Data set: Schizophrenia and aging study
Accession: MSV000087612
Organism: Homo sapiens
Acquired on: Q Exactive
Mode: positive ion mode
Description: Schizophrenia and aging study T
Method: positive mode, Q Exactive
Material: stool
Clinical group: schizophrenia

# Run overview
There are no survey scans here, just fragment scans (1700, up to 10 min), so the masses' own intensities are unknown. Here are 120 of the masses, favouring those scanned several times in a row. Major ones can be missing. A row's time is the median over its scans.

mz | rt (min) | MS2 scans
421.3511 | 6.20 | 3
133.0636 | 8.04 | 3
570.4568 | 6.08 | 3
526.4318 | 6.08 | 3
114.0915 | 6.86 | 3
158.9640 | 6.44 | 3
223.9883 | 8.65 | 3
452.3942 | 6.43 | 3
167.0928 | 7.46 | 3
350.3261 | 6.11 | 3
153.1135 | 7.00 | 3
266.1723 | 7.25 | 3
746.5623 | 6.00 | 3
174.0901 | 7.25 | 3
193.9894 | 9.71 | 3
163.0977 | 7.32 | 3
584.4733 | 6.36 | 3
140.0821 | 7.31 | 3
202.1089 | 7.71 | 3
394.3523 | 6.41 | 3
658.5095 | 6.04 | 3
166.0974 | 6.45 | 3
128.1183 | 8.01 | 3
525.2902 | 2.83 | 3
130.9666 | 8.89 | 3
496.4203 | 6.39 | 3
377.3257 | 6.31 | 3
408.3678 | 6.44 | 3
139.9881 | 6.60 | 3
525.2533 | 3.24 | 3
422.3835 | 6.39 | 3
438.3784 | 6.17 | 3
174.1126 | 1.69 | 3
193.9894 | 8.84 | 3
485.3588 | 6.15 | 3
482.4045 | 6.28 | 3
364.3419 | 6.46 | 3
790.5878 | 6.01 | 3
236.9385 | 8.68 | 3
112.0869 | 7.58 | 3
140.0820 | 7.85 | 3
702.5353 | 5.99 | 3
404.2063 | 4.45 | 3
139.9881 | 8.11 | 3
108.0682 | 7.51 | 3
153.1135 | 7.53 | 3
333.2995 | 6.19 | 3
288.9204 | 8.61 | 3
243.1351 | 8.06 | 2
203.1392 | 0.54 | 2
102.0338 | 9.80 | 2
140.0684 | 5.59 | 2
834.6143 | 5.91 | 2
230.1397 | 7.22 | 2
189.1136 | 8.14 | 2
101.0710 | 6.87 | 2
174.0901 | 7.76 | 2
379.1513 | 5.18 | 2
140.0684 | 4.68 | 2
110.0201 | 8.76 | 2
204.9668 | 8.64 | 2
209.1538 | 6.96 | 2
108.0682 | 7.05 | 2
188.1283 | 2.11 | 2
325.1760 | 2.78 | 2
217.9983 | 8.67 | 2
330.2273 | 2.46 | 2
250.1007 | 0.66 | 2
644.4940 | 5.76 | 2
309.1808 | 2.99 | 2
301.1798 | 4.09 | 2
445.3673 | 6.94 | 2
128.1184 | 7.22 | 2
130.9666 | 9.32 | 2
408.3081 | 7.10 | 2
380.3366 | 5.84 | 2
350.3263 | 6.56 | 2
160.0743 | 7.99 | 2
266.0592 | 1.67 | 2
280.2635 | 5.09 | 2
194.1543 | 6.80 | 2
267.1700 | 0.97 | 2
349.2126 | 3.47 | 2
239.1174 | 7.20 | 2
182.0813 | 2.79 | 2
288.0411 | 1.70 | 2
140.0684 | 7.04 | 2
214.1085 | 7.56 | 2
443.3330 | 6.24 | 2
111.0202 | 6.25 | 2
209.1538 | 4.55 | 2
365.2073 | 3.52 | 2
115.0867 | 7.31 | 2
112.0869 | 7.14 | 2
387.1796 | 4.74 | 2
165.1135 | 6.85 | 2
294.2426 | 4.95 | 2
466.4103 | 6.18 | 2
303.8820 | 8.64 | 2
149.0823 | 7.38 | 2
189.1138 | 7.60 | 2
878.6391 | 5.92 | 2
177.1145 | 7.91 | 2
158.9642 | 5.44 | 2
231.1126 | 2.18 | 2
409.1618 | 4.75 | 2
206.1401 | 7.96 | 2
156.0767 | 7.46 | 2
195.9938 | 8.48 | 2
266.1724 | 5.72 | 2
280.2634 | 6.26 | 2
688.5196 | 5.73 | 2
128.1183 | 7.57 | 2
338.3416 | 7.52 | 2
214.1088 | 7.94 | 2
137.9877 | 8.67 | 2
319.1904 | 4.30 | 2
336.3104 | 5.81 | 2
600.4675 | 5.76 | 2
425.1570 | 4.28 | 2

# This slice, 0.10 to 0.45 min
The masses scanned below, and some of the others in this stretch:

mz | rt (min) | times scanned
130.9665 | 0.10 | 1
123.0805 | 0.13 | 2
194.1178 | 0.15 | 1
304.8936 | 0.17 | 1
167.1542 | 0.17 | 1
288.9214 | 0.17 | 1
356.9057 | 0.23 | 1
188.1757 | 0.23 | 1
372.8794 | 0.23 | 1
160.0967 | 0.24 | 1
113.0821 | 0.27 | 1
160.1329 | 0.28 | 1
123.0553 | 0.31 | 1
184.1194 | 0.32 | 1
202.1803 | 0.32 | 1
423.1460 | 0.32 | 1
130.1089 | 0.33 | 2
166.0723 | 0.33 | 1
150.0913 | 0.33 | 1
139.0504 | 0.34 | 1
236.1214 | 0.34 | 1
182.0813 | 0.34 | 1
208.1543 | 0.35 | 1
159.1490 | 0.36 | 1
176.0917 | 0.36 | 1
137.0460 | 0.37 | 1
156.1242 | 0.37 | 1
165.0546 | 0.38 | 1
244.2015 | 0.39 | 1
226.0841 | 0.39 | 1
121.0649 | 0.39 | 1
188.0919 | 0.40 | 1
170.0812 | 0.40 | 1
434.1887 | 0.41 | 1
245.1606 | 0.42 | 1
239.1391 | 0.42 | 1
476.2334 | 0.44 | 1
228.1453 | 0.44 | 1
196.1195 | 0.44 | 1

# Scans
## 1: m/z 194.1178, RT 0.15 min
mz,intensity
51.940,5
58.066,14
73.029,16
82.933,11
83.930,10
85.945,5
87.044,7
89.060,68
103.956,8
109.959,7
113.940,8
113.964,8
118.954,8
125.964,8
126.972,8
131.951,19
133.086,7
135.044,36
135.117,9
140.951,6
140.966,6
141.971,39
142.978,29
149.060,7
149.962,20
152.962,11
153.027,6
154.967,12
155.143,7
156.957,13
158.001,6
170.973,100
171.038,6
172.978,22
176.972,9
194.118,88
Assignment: Ion formula probably C11H16NO2+. A better scan would help confirm this. Some main peaks are unassigned, so the spectrum may be mixed.

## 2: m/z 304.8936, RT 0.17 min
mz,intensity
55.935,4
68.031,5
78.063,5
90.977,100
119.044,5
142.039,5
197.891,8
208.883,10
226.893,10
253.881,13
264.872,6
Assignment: Reads as inorganic or metal-containing ion. Estimated probability 0.80.

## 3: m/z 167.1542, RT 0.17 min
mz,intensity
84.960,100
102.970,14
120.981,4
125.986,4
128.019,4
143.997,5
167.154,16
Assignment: The ion is C10H19N2+. This ion alone may not settle the call. Some main peaks are unassigned, so the spectrum may be mixed.

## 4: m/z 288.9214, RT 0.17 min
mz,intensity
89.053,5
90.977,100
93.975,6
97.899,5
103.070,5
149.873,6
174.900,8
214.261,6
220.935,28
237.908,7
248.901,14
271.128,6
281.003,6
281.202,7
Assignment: Reads as inorganic or metal-containing ion. Estimated probability 0.80.

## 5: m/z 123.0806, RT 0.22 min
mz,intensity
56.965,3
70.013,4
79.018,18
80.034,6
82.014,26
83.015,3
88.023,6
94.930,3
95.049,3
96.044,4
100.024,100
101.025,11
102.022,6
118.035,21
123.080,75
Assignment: Ion formula probably C8H11O+. A better scan would help confirm this. Some main peaks are unassigned, so the spectrum may be mixed.

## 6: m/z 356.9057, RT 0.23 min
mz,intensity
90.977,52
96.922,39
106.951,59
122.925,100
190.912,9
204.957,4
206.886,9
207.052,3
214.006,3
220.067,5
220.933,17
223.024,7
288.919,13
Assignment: Reads as inorganic or metal-containing ion. Estimated probability 0.80.

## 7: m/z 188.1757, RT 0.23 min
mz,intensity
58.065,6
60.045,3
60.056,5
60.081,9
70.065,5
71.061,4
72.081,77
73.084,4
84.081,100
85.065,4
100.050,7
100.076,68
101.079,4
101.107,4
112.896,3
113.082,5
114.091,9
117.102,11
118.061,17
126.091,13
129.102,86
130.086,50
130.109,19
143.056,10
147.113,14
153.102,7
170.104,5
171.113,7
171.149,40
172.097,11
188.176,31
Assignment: Formula C9H21N3O, ion [M+H]+. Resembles N1-Acetylspermidine (CC(=O)NCCCNCCCCN) but not peak for peak; possibly an isomer. Class: Carboximidic acids and derivatives.
Assigned peaks:
  58.065 C3H8N+
  60.045 C2H6NO+
  60.081 C3H10N+
  70.065 C4H8N+
  72.081 C4H10N+
  84.081 C5H10N+
  100.076 C5H10NO+ loss of C4H12N2
  114.091 C6H12NO+ loss of C3H10N2
  117.102 C5H13N2O+ loss of C4H9N
  129.102 C6H13N2O+ loss of C3H9N
  171.149 C9H19N2O+ loss of NH3
  188.176 precursor

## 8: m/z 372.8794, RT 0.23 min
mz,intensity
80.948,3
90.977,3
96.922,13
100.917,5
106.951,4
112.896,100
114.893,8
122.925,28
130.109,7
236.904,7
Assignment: Reads as inorganic or metal-containing ion. Estimated probability 0.80.

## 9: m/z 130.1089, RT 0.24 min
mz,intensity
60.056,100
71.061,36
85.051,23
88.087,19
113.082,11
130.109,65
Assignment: The ion is C4H12N5+. Estimated probability 1.00. Class: Organonitrogen compounds.
Assigned peaks:
  71.061 C3H7N2+ loss of CH5N3
  88.087 C3H10N3+ loss of CH2N2
  113.082 C4H9N4+ loss of NH3
  130.109 precursor

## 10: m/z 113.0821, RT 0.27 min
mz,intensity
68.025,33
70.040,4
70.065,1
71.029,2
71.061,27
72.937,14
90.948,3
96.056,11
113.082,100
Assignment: Likely formula C4H8N4 ([M+H]+, ion C4H9N4+). Estimated probability 0.99. Class: Organonitrogen compounds.
Assigned peaks:
  71.061 C3H7N2+ loss of CH2N2
  96.056 C4H6N3+ loss of NH3
  113.082 precursor

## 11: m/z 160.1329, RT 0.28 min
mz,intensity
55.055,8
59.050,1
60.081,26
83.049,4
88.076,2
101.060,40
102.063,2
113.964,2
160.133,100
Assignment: The ion is C8H18NO2+. Estimated probability 1.00.
Assigned peaks:
  55.055 C4H7+
  60.081 C3H10N+
  83.049 C5H7O+
  88.076 C4H10NO+ loss of C4H8O
  101.060 C5H9O2+ loss of C3H9N
  160.133 precursor

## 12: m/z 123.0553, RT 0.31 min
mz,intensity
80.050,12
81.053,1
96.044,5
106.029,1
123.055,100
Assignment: [M+H]+ of C6H6N2O: Nicotinamide, NC(=O)c1cccnc1. Estimated probability 0.91. Class: Pyridines and derivatives.
Assigned peaks:
  80.050 C5H6N+ loss of HNCO
  96.044 C5H6NO+ loss of HCN
  106.029 C6H4NO+ loss of NH3
  123.055 precursor
Possible structures for C6H6N2O [M+H]+ (probability):
  Nicotinamide, NC(=O)c1cccnc1: 0.91
  something else: 0.09

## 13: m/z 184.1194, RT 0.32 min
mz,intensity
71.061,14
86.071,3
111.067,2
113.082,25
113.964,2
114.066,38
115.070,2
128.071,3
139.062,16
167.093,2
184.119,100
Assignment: Likely formula C7H13N5O ([M+H]+, ion C7H14N5O+). Estimated probability 0.97.
Assigned peaks:
  71.061 C3H7N2+
  86.071 C3H8N3+ loss of C4H6N2O
  111.067 C4H7N4+ loss of C3H7NO
  113.082 C4H9N4+ loss of C3H5NO
  114.066 C4H8N3O+ loss of C3H6N2
  139.062 C5H7N4O+ loss of C2H7N
  167.093 C7H11N4O+ loss of NH3
  184.119 precursor

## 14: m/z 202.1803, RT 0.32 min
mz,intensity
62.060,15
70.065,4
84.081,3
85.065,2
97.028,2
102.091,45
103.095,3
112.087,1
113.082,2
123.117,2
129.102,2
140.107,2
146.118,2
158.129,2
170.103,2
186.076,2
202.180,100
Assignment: C11H23NO2, [M+H]+: 4-Hydroxy-1-(2-hydroxyethyl)-2,2,6,6-tetramethylpiperidine or an isomer (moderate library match). CC1(C)CC(O)CC(C)(C)N1CCO.
Assigned peaks:
  62.060 C2H8NO+
  84.081 C5H10N+
  85.065 C5H9O+
  102.091 C5H12NO+
  123.117 C9H15+
  146.118 C7H16NO2+ loss of C4H8
  202.180 precursor

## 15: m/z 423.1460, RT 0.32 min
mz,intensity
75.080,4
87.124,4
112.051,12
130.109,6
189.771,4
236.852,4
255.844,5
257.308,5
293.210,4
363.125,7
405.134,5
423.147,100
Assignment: Ion formula probably C15H28NaO12+. A better scan would help confirm this.

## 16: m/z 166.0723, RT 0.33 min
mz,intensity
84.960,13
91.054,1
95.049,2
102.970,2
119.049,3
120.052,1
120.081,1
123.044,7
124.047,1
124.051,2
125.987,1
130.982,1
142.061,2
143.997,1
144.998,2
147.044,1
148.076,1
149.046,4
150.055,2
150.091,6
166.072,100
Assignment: Likely formula C6H7N5O ([M+H]+, ion C6H8N5O+).

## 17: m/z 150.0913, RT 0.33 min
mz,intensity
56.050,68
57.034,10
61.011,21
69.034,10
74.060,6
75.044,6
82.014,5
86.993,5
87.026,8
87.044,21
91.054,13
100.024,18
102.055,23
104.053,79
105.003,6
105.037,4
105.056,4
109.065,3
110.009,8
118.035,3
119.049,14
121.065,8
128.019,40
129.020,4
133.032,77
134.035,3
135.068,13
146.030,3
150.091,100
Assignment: Ion formula probably C9H12NO+. A better scan would help confirm this. Some main peaks are unassigned, so the spectrum may be mixed.

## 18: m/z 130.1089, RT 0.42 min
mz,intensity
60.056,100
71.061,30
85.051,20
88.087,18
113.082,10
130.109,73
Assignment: The ion is C4H12N5+. Estimated probability 1.00. Class: Organonitrogen compounds.
Assigned peaks:
  71.061 C3H7N2+ loss of CH5N3
  88.087 C3H10N3+ loss of CH2N2
  113.082 C4H9N4+ loss of NH3
  130.109 precursor

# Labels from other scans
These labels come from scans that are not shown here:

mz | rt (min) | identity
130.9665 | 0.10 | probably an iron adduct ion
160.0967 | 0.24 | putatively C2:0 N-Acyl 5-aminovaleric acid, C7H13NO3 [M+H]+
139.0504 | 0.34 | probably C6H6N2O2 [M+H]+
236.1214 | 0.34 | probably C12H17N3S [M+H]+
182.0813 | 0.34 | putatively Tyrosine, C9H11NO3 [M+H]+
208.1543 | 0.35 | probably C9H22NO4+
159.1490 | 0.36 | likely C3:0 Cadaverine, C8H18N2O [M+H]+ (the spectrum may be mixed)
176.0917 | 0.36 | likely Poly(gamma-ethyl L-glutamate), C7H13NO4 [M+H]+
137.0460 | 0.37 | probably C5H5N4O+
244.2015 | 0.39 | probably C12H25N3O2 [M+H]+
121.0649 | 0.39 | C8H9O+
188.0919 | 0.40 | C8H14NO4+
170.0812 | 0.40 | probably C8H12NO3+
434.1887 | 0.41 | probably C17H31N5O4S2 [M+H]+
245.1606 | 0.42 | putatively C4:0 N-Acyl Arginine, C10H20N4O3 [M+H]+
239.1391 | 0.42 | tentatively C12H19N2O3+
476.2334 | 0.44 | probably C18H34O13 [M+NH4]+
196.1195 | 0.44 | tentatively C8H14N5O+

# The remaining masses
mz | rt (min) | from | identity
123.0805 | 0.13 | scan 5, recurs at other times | tentatively C8H11O+ (the spectrum may be mixed) (perhaps background, or a peak's tail)
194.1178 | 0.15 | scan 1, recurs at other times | tentatively C11H16NO2+ (the spectrum may be mixed) (perhaps background, or a peak's tail)
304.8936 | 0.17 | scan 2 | probably an inorganic or metal-containing ion
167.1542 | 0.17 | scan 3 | probably C10H19N2+ (the spectrum may be mixed)
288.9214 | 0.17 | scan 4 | probably an inorganic or metal-containing ion
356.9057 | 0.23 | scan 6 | probably an inorganic or metal-containing ion
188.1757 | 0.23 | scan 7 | tentatively N1-Acetylspermidine or an isomer, C9H21N3O [M+H]+
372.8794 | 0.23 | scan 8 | probably an inorganic or metal-containing ion
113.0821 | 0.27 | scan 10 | probably C4H8N4 [M+H]+
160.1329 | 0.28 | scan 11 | C8H18NO2+
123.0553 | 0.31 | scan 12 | Nicotinamide, C6H6N2O [M+H]+
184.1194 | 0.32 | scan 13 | probably C7H13N5O [M+H]+
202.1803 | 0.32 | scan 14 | tentatively 4-Hydroxy-1-(2-hydroxyethyl)-2,2,6,6-tetramethylpiperidine or an isomer, C11H23NO2 [M+H]+, usually a lab contaminant
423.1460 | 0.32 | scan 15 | tentatively C15H28NaO12+
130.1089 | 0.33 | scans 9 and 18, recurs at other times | C4H12N5+ (perhaps background, or a peak's tail)
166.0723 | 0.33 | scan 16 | probably C6H7N5O [M+H]+
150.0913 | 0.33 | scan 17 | tentatively C9H12NO+ (the spectrum may be mixed)
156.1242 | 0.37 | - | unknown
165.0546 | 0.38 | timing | probably [M+H-NH3]+ of the molecule that gives 182.0813 (putatively Tyrosine)
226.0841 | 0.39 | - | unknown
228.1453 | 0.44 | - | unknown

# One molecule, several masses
- At 0.34 min, 2 masses probably come from one molecule, putatively Tyrosine (C9H11NO3): 182.0813 [M+H]+ and 165.0546 [M+H-NH3]+.